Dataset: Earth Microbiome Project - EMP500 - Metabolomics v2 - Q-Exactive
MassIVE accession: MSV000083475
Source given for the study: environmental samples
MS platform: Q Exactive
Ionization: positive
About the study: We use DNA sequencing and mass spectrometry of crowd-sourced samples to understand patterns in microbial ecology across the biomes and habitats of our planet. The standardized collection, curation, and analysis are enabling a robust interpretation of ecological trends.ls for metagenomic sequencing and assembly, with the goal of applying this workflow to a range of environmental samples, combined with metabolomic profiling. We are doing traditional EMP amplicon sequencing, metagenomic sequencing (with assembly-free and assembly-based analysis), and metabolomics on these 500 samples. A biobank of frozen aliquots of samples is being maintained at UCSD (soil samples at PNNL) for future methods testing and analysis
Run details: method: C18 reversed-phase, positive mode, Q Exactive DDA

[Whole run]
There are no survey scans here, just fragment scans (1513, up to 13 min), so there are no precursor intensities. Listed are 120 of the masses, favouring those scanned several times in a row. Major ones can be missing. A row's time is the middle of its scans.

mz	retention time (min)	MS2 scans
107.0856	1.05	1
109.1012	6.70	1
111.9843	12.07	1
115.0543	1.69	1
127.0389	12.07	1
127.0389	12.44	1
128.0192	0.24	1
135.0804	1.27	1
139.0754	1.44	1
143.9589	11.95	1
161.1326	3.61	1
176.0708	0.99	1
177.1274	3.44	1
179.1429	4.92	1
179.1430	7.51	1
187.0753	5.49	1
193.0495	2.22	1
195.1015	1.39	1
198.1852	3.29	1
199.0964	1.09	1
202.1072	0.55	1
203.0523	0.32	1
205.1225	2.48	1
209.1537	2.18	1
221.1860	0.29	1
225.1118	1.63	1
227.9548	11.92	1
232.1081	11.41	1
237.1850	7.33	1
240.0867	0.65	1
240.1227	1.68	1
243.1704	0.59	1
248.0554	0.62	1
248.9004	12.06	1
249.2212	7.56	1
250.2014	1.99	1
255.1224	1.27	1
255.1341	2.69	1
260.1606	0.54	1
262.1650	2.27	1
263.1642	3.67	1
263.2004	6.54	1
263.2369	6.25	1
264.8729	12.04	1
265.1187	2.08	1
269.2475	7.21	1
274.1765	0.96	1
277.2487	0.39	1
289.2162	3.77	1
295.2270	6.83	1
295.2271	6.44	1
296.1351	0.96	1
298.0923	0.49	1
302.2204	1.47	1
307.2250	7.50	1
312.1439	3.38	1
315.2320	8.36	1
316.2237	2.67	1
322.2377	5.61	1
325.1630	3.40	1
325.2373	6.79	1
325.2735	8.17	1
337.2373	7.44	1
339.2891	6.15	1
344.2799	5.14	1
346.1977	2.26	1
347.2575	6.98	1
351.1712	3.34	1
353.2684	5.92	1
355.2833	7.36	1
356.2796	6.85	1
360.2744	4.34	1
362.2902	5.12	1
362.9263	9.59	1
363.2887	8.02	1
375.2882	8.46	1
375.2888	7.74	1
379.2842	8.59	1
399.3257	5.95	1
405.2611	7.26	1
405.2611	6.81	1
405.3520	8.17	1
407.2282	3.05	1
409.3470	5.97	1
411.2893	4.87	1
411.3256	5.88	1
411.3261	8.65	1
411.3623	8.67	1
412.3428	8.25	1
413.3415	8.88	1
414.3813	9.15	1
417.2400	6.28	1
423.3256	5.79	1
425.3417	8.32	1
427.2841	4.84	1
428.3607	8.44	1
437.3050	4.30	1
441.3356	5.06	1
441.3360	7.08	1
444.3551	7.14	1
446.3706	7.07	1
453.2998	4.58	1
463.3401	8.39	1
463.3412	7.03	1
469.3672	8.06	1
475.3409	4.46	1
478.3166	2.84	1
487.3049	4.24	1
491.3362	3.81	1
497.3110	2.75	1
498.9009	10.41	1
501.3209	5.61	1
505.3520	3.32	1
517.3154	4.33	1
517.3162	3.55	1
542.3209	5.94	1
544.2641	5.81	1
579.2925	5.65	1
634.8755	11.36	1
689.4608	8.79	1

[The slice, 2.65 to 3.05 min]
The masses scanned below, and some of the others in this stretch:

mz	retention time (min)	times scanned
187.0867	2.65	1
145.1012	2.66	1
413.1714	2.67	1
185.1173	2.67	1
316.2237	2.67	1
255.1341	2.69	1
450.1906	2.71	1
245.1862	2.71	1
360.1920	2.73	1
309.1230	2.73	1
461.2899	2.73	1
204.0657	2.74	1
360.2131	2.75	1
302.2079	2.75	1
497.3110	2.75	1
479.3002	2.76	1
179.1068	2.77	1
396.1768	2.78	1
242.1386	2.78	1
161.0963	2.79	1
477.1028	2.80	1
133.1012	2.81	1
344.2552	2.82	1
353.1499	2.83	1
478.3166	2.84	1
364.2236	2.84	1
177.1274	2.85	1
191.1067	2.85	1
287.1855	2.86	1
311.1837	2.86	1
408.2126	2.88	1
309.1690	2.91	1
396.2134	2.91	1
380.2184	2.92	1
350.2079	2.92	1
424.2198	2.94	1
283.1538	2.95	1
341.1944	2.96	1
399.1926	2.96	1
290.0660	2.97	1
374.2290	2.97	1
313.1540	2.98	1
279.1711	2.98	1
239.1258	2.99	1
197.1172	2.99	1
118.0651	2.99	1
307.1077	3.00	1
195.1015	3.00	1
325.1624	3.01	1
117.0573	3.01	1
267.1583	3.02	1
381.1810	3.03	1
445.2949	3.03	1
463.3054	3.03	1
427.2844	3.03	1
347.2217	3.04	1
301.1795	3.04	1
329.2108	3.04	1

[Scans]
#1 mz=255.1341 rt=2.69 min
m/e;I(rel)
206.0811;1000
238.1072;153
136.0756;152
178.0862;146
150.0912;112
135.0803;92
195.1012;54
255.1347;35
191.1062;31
Ion C12H19N2O4+, likely [M+NH4]+ of C12H15NO4; structure open. (p = 0.75).
Annotated peaks:
  135.0803 C9H11O+ loss of C3H8N2O3
  136.0756 C8H10NO+ loss of C4H9NO3
  150.0912 C9H12NO+ loss of C3H7NO3
  178.0862 C10H12NO2+ loss of C2H7NO2
  195.1012 C11H15O3+ loss of CH4N2O
  206.0811 C11H12NO3+
  238.1072 C12H16NO4+ loss of NH3
  255.1347 C12H19N2O4+ precursor

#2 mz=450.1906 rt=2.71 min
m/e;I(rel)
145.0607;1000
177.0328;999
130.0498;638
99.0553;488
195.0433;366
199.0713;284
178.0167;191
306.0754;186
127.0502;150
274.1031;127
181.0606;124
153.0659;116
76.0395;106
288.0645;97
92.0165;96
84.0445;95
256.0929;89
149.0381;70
Ion C18H32N3O8S+, likely [M+H]+ of C18H31N3O8S; structure open. (p = 0.98). Class: Carboxylic acids and derivatives.
Annotated peaks:
  76.0395 C2H6NO2+
  84.0445 C4H6NO+
  92.0165 C2H6NOS+
  99.0553 C4H7N2O+
  127.0502 C5H7N2O2+
  130.0498 C5H8NO3+
  145.0607 C5H9N2O3+
  153.0659 C7H9N2O2+
  178.0167 C5H8NO4S+
  181.0606 C8H9N2O3+
  199.0713 C8H11N2O4+
  256.0929 C10H14N3O5+ loss of C8H18O3S
  274.1031 C10H16N3O6+ loss of C8H16O2S
  288.0645 C10H14N3O5S+ loss of C8H18O3
  306.0754 C10H16N3O6S+ loss of C8H16O2

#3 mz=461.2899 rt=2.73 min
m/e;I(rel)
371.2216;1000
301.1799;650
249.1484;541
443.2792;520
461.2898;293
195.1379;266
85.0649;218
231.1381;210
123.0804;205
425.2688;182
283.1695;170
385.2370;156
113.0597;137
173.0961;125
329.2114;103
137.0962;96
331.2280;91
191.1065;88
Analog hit: Ecdysterone | CC(C)(O)CCC(O)C(C)(O)C1CCC2(O)C3=C(CCC12C)C1(C)CC(O)C(O)CC1C(=O)C3 | [M+H-2H2O]+ | delta +15.9949 | +O. Ion formula C27H41O6+. The formula is firmer than the structure.
Annotated peaks:
  85.0649 C5H9O+
  113.0597 C6H9O2+
  123.0804 C8H11O+
  173.0961 C12H13O+
  191.1065 C12H15O2+
  249.1484 C15H21O3+
  283.1695 C19H23O2+ loss of C8H18O4
  301.1799 C19H25O3+ loss of C8H16O3
  329.2114 C21H29O3+ loss of C6H12O3
  371.2216 C23H31O4+ loss of C4H10O2
  425.2688 C27H37O4+ loss of 2 H2O
  443.2792 C27H39O5+ loss of H2O
  461.2898 C27H41O6+ precursor

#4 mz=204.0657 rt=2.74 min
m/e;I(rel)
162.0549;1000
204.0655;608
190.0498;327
Ion C11H10NO3+, likely [M+H]+ of C11H9NO3; structure open. (p = 0.98). Class: Quinolines and derivatives.
Annotated peaks:
  162.0549 C9H8NO2+ loss of C2H2O
  190.0498 C10H8NO3+ loss of CH2
  204.0655 C11H10NO3+ precursor
Candidates for C11H9NO3 [M+H]+, with the chance of each:
  methyl 4-oxo-1H-quinoline-2-carboxylate, COC(=O)c1cc(=O)c2ccccc2[nH]1 (25%)
  something else (75%)

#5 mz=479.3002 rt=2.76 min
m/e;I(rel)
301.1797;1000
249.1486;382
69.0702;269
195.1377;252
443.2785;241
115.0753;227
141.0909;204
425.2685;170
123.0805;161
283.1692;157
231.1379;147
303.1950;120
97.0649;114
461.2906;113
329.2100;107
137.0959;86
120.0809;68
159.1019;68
Composition C27H43O7+; not identified further. (p = 1.00).
Annotated peaks:
  69.0702 C5H9+
  97.0649 C6H9O+
  115.0753 C6H11O2+
  123.0805 C8H11O+
  137.0959 C9H13O+
  141.0909 C8H13O2+
  159.1019 C8H15O3+
  195.1377 C12H19O2+
  231.1379 C15H19O2+
  249.1486 C15H21O3+
  301.1797 C19H25O3+ loss of C8H18O4
  303.1950 C19H27O3+ loss of C8H16O4
  329.2100 C21H29O3+ loss of C6H14O4
  425.2685 C27H37O4+ loss of 3 H2O
  443.2785 C27H39O5+ loss of 2 H2O
  461.2906 C27H41O6+ loss of H2O

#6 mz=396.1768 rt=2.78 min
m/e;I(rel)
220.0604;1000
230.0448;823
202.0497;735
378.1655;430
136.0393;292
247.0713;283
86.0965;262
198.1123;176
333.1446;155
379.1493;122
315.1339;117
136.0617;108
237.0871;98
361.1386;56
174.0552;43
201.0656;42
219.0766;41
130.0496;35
Ion C18H26N3O7+, likely [M+H]+ of C18H25N3O7; structure open. (p = 0.98). Class: Carboxylic acids and derivatives.
Annotated peaks:
  86.0965 C5H12N+
  136.0393 C7H6NO2+
  174.0552 C10H8NO2+
  198.1123 C10H16NO3+ loss of C8H10N2O4
  201.0656 C11H9N2O2+ loss of C7H17NO5
  202.0497 C11H8NO3+ loss of C7H18N2O4
  219.0766 C11H11N2O3+ loss of C7H15NO4
  220.0604 C11H10NO4+ loss of C7H16N2O3
  237.0871 C11H13N2O4+ loss of C7H13NO3
  247.0713 C12H11N2O4+ loss of C6H15NO3
  315.1339 C17H19N2O4+
  333.1446 C17H21N2O5+ loss of CH5NO2
  361.1386 C18H21N2O6+ loss of H2O + NH3
  378.1655 C18H24N3O6+ loss of H2O
  379.1493 C18H23N2O7+ loss of NH3

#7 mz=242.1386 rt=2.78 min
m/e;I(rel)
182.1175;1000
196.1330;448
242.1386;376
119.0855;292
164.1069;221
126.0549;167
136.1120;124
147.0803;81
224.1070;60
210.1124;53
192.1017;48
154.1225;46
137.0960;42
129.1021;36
Composition C12H20NO4+; not identified further. (p = 0.99). Class: Carboxylic acids and derivatives.
Annotated peaks:
  119.0855 C9H11+ loss of C3H9NO4
  126.0549 C6H8NO2+ loss of C6H12O2
  136.1120 C9H14N+ loss of C3H6O4
  137.0960 C9H13O+ loss of C3H7NO3
  147.0803 C10H11O+
  154.1225 C9H16NO+ loss of C3H4O3
  164.1069 C10H14NO+ loss of C2H6O3
  182.1175 C10H16NO2+ loss of C2H4O2
  192.1017 C11H14NO2+
  196.1330 C11H18NO2+ loss of CH2O2
  210.1124 C11H16NO3+ loss of CH4O
  242.1386 C12H20NO4+ precursor

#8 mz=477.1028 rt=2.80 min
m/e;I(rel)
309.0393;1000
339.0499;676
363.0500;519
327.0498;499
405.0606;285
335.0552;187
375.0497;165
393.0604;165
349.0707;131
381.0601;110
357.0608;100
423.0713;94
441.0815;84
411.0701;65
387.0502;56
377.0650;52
Ion C22H21O12+, likely [M+H]+ of C22H20O12; structure open. (p = 0.95). Class: Anthracenes.
Annotated peaks:
  309.0393 C17H9O6+ loss of C5H12O6
  327.0498 C17H11O7+ loss of C5H10O5
  335.0552 C19H11O6+
  339.0499 C18H11O7+ loss of C4H10O5
  349.0707 C20H13O6+
  357.0608 C18H13O8+ loss of C4H8O4
  363.0500 C20H11O7+
  375.0497 C21H11O7+
  377.0650 C21H13O7+
  381.0601 C20H13O8+
  393.0604 C21H13O8+
  405.0606 C22H13O8+
  411.0701 C21H15O9+
  423.0713 C22H15O9+ loss of 3 H2O
  441.0815 C22H17O10+ loss of 2 H2O

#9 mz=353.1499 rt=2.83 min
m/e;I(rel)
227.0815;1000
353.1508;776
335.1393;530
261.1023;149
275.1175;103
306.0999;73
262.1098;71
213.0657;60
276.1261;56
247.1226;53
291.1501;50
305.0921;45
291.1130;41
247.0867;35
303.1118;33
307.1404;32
Ion C20H21N2O4+, likely [M+H]+ of C20H20N2O4; structure open. (p = 0.77).
Annotated peaks:
  213.0657 C12H9N2O2+ loss of C8H12O2
  227.0815 C13H11N2O2+ loss of C7H10O2
  247.1226 C17H15N2+ loss of C3H6O4
  261.1023 C17H13N2O+ loss of C3H8O3
  275.1175 C18H15N2O+ loss of C2H6O3
  291.1130 C18H15N2O2+ loss of C2H6O2
  291.1501 C19H19N2O+ loss of CH2O3
  305.0921 C18H13N2O3+
  335.1393 C20H19N2O3+ loss of H2O
  353.1508 C20H21N2O4+ precursor

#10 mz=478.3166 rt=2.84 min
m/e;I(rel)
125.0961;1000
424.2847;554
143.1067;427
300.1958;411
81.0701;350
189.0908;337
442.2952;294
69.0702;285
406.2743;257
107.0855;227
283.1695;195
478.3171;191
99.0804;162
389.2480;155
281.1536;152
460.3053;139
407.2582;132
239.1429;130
Composition C27H44NO6+; not identified further. (p = 0.98).
Annotated peaks:
  69.0702 C5H9+
  81.0701 C6H9+
  99.0804 C6H11O+
  107.0855 C8H11+
  125.0961 C8H13O+
  143.1067 C8H15O2+
  189.0908 C12H13O2+
  239.1429 C17H19O+
  300.1958 C19H26NO2+ loss of C8H18O4
  389.2480 C27H33O2+
  406.2743 C27H36NO2+
  407.2582 C27H35O3+
  424.2847 C27H38NO3+ loss of 3 H2O
  442.2952 C27H40NO4+ loss of 2 H2O
  460.3053 C27H42NO5+ loss of H2O
  478.3171 C27H44NO6+ precursor

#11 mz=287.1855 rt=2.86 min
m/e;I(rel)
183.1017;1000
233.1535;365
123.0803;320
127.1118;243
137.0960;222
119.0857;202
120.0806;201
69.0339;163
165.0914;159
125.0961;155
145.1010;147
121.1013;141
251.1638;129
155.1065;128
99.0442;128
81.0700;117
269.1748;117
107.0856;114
Ion C15H27O5+; neutral C15H26O5, RDBE 3; structure open.
Annotated peaks:
  69.0339 C4H5O+
  81.0700 C6H9+
  99.0442 C5H7O2+ loss of C10H20O3
  107.0856 C8H11+ loss of C7H16O5
  119.0857 C9H11+
  123.0803 C8H11O+ loss of C7H16O4
  125.0961 C8H13O+ loss of C7H14O4
  127.1118 C8H15O+ loss of C7H12O4
  137.0960 C9H13O+ loss of C6H14O4
  155.1065 C9H15O2+ loss of C6H12O3
  183.1017 C10H15O3+ loss of C5H12O2
  233.1535 C15H21O2+ loss of 3 H2O
  251.1638 C15H23O3+ loss of 2 H2O
  269.1748 C15H25O4+ loss of H2O

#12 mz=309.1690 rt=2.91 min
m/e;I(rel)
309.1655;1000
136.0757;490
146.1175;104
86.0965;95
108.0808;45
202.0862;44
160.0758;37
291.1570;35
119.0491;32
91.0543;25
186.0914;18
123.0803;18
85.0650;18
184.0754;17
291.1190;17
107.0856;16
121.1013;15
By mass alone: 146.1175 C7H16NO2+, 136.0757 C8H10NO+, 108.0808 C7H10N+, 91.0543 C7H7+, 86.0965 C5H12N+. Formula: undetermined. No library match.

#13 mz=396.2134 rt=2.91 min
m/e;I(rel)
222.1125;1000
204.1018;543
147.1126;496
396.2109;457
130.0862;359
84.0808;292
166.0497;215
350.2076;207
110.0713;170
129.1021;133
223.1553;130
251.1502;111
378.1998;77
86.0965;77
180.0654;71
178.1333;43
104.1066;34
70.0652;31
Ion C19H30N3O6+, likely [M+H]+ of C19H29N3O6; structure open. (p = 0.96). Class: Carboxylic acids and derivatives.
Annotated peaks:
  84.0808 C5H10N+
  86.0965 C5H12N+
  110.0713 C5H8N3+
  129.1021 C6H13N2O+
  130.0862 C6H12NO2+
  166.0497 C8H8NO3+
  178.1333 C10H16N3+
  180.0654 C9H10NO3+
  204.1018 C12H14NO2+ loss of C7H16N2O4
  222.1125 C12H16NO3+ loss of C7H14N2O3
  350.2076 C18H28N3O4+ loss of CH2O2
  396.2109 C19H30N3O6+ precursor

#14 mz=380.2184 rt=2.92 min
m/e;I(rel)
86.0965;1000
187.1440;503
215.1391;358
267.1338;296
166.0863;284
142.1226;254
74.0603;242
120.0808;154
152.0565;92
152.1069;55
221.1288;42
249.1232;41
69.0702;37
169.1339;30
[M+H]+ of C19H29N3O5; a weak lead is Ile-Thr-Phe, CCC(C)C(N)C(=O)NC(C(=O)NC(Cc1ccccc1)C(=O)O)C(C)O or something close to it. (p = 0.57). Class: Polypeptides.
Annotated peaks:
  74.0603 C3H8NO+
  86.0965 C5H12N+
  120.0808 C8H10N+
  142.1226 C8H16NO+
  152.1069 C9H14NO+
  166.0863 C9H12NO2+
  187.1440 C9H19N2O2+ loss of C10H11NO3
  215.1391 C10H19N2O3+ loss of C9H11NO2
  221.1288 C12H17N2O2+ loss of C7H13NO3
  249.1232 C13H17N2O3+ loss of C6H13NO2
  267.1338 C13H19N2O4+ loss of C6H11NO

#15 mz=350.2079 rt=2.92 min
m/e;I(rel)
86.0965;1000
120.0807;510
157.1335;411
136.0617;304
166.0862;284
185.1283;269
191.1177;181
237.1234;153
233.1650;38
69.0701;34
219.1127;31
[M+H]+ of C18H27N3O4; probably Ile-Ala-Phe, CCC(C)C(N)C(=O)NC(C)C(=O)NC(Cc1ccccc1)C(=O)O or a near isomer. (p = 0.71). Class: Polypeptides.
Annotated peaks:
  86.0965 C5H12N+
  120.0807 C8H10N+
  157.1335 C8H17N2O+ loss of C10H11NO3
  166.0862 C9H12NO2+ loss of C9H16N2O2
  185.1283 C9H17N2O2+ loss of C9H11NO2
  191.1177 C11H15N2O+ loss of C7H13NO3
  237.1234 C12H17N2O3+ loss of C6H11NO

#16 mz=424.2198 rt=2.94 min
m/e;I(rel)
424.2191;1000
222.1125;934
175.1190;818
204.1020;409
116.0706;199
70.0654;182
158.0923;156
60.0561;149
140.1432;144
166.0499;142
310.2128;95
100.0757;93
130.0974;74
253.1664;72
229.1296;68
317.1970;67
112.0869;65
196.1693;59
Ion C19H30N5O6+, likely [M+H]+ of C19H29N5O6; structure open. (p = 0.92). Class: Carboxylic acids and derivatives.
Annotated peaks:
  70.0654 C4H8N+
  100.0757 C5H10NO+
  112.0869 C5H10N3+
  116.0706 C5H10NO2+
  130.0974 C5H12N3O+
  140.1432 C9H18N+
  158.0923 C6H12N3O2+
  166.0499 C8H8NO3+
  175.1190 C6H15N4O2+
  196.1693 C12H22NO+
  204.1020 C12H14NO2+
  222.1125 C12H16NO3+
  229.1296 C9H17N4O3+ loss of C10H13NO3
  253.1664 C12H21N4O2+ loss of C7H9NO4
  310.2128 C16H28N3O3+ loss of C3H2N2O3
  317.1970 C17H25N4O2+ loss of C2H5NO4
  424.2191 C19H30N5O6+ precursor

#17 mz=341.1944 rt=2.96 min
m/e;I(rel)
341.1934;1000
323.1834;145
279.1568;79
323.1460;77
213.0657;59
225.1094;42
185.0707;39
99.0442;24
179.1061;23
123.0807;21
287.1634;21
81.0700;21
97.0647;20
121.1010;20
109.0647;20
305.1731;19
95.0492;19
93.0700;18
Precursor loses H2O to 323.1834, 2 H2O to 305.1731, 3 H2O to 287.1634. By mass alone: 123.0807 C8H11O+, 109.0647 C7H9O+, 99.0442 C5H7O2+, 97.0647 C6H9O+, 95.0492 C6H7O+, 93.0700 C7H9+, 81.0700 C6H9+. Formula: undetermined. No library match.

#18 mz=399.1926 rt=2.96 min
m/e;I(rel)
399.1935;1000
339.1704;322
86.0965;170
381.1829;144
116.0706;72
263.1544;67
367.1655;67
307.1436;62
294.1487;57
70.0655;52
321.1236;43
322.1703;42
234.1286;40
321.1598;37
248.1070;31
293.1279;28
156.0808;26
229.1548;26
Best ion formula, uncertain: C22H27N2O5+. (p = 0.70).
Annotated peaks:
  70.0655 C4H8N+
  86.0965 C5H12N+
  116.0706 C5H10NO2+
  156.0808 C11H10N+
  229.1548 C11H21N2O3+ loss of C11H6O2
  234.1286 C17H16N+ loss of C5H11NO5
  248.1070 C17H14NO+ loss of C5H13NO4
  263.1544 C18H19N2+ loss of C4H8O5
  293.1279 C18H17N2O2+ loss of C4H10O3
  294.1487 C19H20NO2+ loss of C3H7NO3
  307.1436 C19H19N2O2+ loss of C3H8O3
  321.1236 C19H17N2O3+
  321.1598 C20H21N2O2+ loss of C2H6O3
  339.1704 C20H23N2O3+ loss of C2H4O2
  367.1655 C21H23N2O4+ loss of CH4O
  399.1935 C22H27N2O5+ precursor

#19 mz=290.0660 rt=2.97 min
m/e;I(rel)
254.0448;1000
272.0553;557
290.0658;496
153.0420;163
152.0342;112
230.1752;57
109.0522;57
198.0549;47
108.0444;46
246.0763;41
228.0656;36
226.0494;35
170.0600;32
Ion C14H12NO6+, likely [M+H]+ of C14H11NO6; structure open. (p = 0.97). Class: Benzene and substituted derivatives.
Annotated peaks:
  108.0444 C6H6NO+ loss of C8H6O5
  152.0342 C7H6NO3+ loss of C7H6O3
  153.0420 C7H7NO3+•
  198.0549 C12H8NO2+ loss of C2H4O4
  246.0763 C13H12NO4+ loss of CO2
  254.0448 C14H8NO4+ loss of 2 H2O
  272.0553 C14H10NO5+ loss of H2O
  290.0658 C14H12NO6+ precursor
Candidates for C14H11NO6 [M+H]+, with the chance of each:
  5-(3-carboxy-4-hydroxyanilino)-2-hydroxybenzoic acid, O=C(O)c1cc(Nc2ccc(O)c(C(=O)O)c2)ccc1O (39%)
  3-(5-carboxy-2-hydroxyanilino)-4-hydroxybenzoic acid, O=C(O)c1ccc(O)c(Nc2cc(C(=O)O)ccc2O)c1 (5%)
  something else (56%)

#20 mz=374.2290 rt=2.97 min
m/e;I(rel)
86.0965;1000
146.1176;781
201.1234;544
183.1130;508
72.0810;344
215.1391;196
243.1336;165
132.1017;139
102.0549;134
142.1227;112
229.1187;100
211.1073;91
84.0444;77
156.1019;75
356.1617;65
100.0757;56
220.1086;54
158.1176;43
Ion C17H32N3O6+, likely [M+H]+ of C17H31N3O6; structure open. (p = 0.99).
Annotated peaks:
  72.0810 C4H10N+
  84.0444 C4H6NO+
  86.0965 C5H12N+
  100.0757 C5H10NO+
  102.0549 C4H8NO2+
  132.1017 C6H14NO2+
  142.1227 C8H16NO+
  146.1176 C7H16NO2+
  156.1019 C8H14NO2+
  158.1176 C8H16NO2+
  183.1130 C9H15N2O2+ loss of C8H17NO4
  201.1234 C9H17N2O3+ loss of C8H15NO3
  211.1073 C10H15N2O3+ loss of C7H17NO3
  215.1391 C10H19N2O3+ loss of C7H13NO3
  229.1187 C10H17N2O4+ loss of C7H15NO2
  243.1336 C11H19N2O4+ loss of C6H13NO2

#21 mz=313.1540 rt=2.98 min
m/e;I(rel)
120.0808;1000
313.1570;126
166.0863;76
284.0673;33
Phe-Phe, NC(Cc1ccccc1)C(=O)NC(Cc1ccccc1)C(=O)O or a close isomer (C18H20N2O3, [M+H]+). (p = 0.92). Class: Carboxylic acids and derivatives.
Annotated peaks:
  120.0808 C8H10N+ loss of C10H11NO3
  166.0863 C9H12NO2+ loss of C9H9NO
  313.1570 C18H21N2O3+ precursor

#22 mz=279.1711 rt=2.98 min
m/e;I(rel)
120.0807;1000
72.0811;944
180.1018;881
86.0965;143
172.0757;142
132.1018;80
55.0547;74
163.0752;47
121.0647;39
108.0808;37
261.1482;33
[M+H]+ of C15H22N2O3; a weak lead is COC(=O)C(Cc1ccccc1)NC(=O)C(N)C(C)C or something close to it. (p = 0.58). Class: Carboxylic acids and derivatives.
Annotated peaks:
  55.0547 C4H7+
  72.0811 C4H10N+
  86.0965 C5H12N+ loss of C10H11NO3
  120.0807 C8H10N+ loss of C7H13NO3
  132.1018 C6H14NO2+ loss of C9H9NO
  163.0752 C10H11O2+ loss of C5H12N2O
  180.1018 C10H14NO2+ loss of C5H9NO

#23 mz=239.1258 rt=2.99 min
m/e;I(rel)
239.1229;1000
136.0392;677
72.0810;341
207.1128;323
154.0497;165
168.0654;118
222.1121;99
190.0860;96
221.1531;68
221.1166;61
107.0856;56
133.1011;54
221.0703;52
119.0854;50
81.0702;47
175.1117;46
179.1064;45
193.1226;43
By mass alone: 168.0654 C8H10NO3+, 119.0854 C9H11+, 81.0702 C6H9+, 72.0810 C4H10N+. Formula: undetermined. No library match.

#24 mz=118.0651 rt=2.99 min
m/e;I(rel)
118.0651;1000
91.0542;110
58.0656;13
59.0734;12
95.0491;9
Composition C8H8N+; not identified further. (p = 1.00).
Annotated peaks:
  91.0542 C7H7+ loss of HCN
  118.0651 C8H8N+ precursor

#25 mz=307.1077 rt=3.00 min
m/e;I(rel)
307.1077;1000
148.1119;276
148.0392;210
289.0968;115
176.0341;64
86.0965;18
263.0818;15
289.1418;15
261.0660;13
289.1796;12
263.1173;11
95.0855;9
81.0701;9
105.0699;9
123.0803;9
Composition C18H15N2O3+; not identified further. (p = 0.96).
Annotated peaks:
  148.0392 C8H6NO2+ loss of C10H9NO
  176.0341 C9H6NO3+ loss of C9H9N
  261.0660 C16H9N2O2+ loss of C2H6O
  263.0818 C16H11N2O2+ loss of C2H4O
  263.1173 C17H15N2O+ loss of CO2
  289.0968 C18H13N2O2+ loss of H2O
  307.1077 C18H15N2O3+ precursor

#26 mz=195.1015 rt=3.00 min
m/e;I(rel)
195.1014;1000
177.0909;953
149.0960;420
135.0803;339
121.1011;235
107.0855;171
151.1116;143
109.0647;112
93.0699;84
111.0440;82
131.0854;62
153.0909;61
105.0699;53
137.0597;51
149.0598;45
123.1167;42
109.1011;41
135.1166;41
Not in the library, but it fragments like Terrecyclic Acid (C=C1C(=O)CC2C3CCC(C(=O)O)C12CC3(C)C) offset by -54.0470 = -C4H6. Likely C11H14O3, observed as [M+H]+. The formula is firmer than the structure.
Annotated peaks:
  93.0699 C7H9+ loss of C4H6O3
  105.0699 C8H9+ loss of C3H6O3
  107.0855 C8H11+ loss of C3H4O3
  109.0647 C7H9O+ loss of C4H6O2
  111.0440 C6H7O2+ loss of C5H8O
  135.0803 C9H11O+ loss of C2H4O2
  149.0960 C10H13O+ loss of CH2O2
  153.0909 C9H13O2+ loss of C2H2O
  177.0909 C11H13O2+ loss of H2O
  195.1014 C11H15O3+ precursor

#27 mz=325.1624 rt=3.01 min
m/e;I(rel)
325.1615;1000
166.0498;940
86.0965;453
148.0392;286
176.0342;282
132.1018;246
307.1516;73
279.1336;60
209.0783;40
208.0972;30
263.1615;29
By mass alone: 132.1018 C6H14NO2+, 86.0965 C5H12N+. Formula: undetermined. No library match.

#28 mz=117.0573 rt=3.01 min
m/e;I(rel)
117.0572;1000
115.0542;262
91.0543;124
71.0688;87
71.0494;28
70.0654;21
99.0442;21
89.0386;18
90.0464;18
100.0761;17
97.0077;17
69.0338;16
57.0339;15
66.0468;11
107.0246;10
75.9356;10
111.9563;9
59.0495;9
By mass alone: 89.0386 C7H5+. Formula: undetermined. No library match.

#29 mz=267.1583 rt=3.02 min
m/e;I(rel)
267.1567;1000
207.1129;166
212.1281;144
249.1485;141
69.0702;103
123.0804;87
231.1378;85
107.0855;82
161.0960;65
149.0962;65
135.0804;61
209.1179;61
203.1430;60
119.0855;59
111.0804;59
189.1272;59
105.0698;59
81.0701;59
Precursor loses H2O to 249.1485, 2 H2O to 231.1378, CH2O2 + H2O to 203.1430. By mass alone: 149.0962 C10H13O+, 135.0804 C9H11O+, 123.0804 C8H11O+, 119.0855 C9H11+, 111.0804 C7H11O+, 107.0855 C8H11+, 105.0698 C8H9+, 81.0701 C6H9+, 69.0702 C5H9+. Formula: undetermined. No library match.

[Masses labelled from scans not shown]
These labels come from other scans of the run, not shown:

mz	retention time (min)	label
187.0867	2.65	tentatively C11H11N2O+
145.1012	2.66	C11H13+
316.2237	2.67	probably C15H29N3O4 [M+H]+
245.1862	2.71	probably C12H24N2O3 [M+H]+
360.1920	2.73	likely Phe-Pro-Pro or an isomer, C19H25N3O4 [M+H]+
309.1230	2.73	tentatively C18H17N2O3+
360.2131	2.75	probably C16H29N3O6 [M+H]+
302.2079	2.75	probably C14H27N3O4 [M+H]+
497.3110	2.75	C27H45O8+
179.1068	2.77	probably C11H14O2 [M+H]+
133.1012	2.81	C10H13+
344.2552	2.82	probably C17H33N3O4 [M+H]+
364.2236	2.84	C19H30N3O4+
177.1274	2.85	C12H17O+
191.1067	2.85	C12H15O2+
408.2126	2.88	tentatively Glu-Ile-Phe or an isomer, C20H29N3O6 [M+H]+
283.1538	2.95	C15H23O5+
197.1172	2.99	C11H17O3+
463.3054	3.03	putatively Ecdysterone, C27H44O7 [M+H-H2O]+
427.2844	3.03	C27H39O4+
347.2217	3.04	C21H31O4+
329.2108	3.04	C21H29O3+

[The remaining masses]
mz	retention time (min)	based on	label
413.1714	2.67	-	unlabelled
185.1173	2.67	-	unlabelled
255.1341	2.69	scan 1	probably C12H15NO4 [M+NH4]+
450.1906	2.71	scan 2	probably C18H31N3O8S [M+H]+
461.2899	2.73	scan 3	C27H41O6+
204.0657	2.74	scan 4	probably C11H9NO3 [M+H]+
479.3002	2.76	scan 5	C27H43O7+
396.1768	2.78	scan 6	probably C18H25N3O7 [M+H]+
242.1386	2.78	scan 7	C12H20NO4+
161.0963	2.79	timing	probably [M+H-H2O]+ of the molecule that gives 179.1068 (C11H14O2)
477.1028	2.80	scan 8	probably C22H20O12 [M+H]+
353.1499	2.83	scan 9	probably C20H20N2O4 [M+H]+
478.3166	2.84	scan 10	C27H44NO6+
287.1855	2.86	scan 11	C15H27O5+
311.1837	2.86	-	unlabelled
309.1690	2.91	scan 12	unlabelled
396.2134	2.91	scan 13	probably C19H29N3O6 [M+H]+
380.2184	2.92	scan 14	tentatively Ile-Thr-Phe or an isomer, C19H29N3O5 [M+H]+
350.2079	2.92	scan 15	likely Ile-Ala-Phe or an isomer, C18H27N3O4 [M+H]+
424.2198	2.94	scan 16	probably C19H29N5O6 [M+H]+
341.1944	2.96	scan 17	unlabelled
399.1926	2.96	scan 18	tentatively C22H27N2O5+
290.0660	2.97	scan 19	probably C14H11NO6 [M+H]+
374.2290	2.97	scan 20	probably C17H31N3O6 [M+H]+
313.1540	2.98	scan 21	Phe-Phe or an isomer, C18H20N2O3 [M+H]+
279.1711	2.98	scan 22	tentatively COC(=O)C(Cc1ccccc1)NC(=O)C(N)C(C)C or an isomer, C15H22N2O3 [M+H]+
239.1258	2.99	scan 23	unlabelled
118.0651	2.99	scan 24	C8H8N+
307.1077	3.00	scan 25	C18H15N2O3+
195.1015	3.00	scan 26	probably C11H14O3 [M+H]+
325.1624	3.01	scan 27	unlabelled
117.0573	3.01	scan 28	unlabelled
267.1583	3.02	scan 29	unlabelled
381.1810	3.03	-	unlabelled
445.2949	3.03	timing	probably [M+H-2H2O]+ of the molecule that gives 463.3054 (putatively Ecdysterone)
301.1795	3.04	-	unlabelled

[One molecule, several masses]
- At 2.77 min, 2 masses probably come from one molecule, C11H14O2: 179.1068 [M+H]+ and 161.0963 [M+H-H2O]+.
- At 3.03 min, 2 masses probably come from one molecule, putatively Ecdysterone (C27H44O7): 463.3054 [M+H-H2O]+ and 445.2949 [M+H-2H2O]+.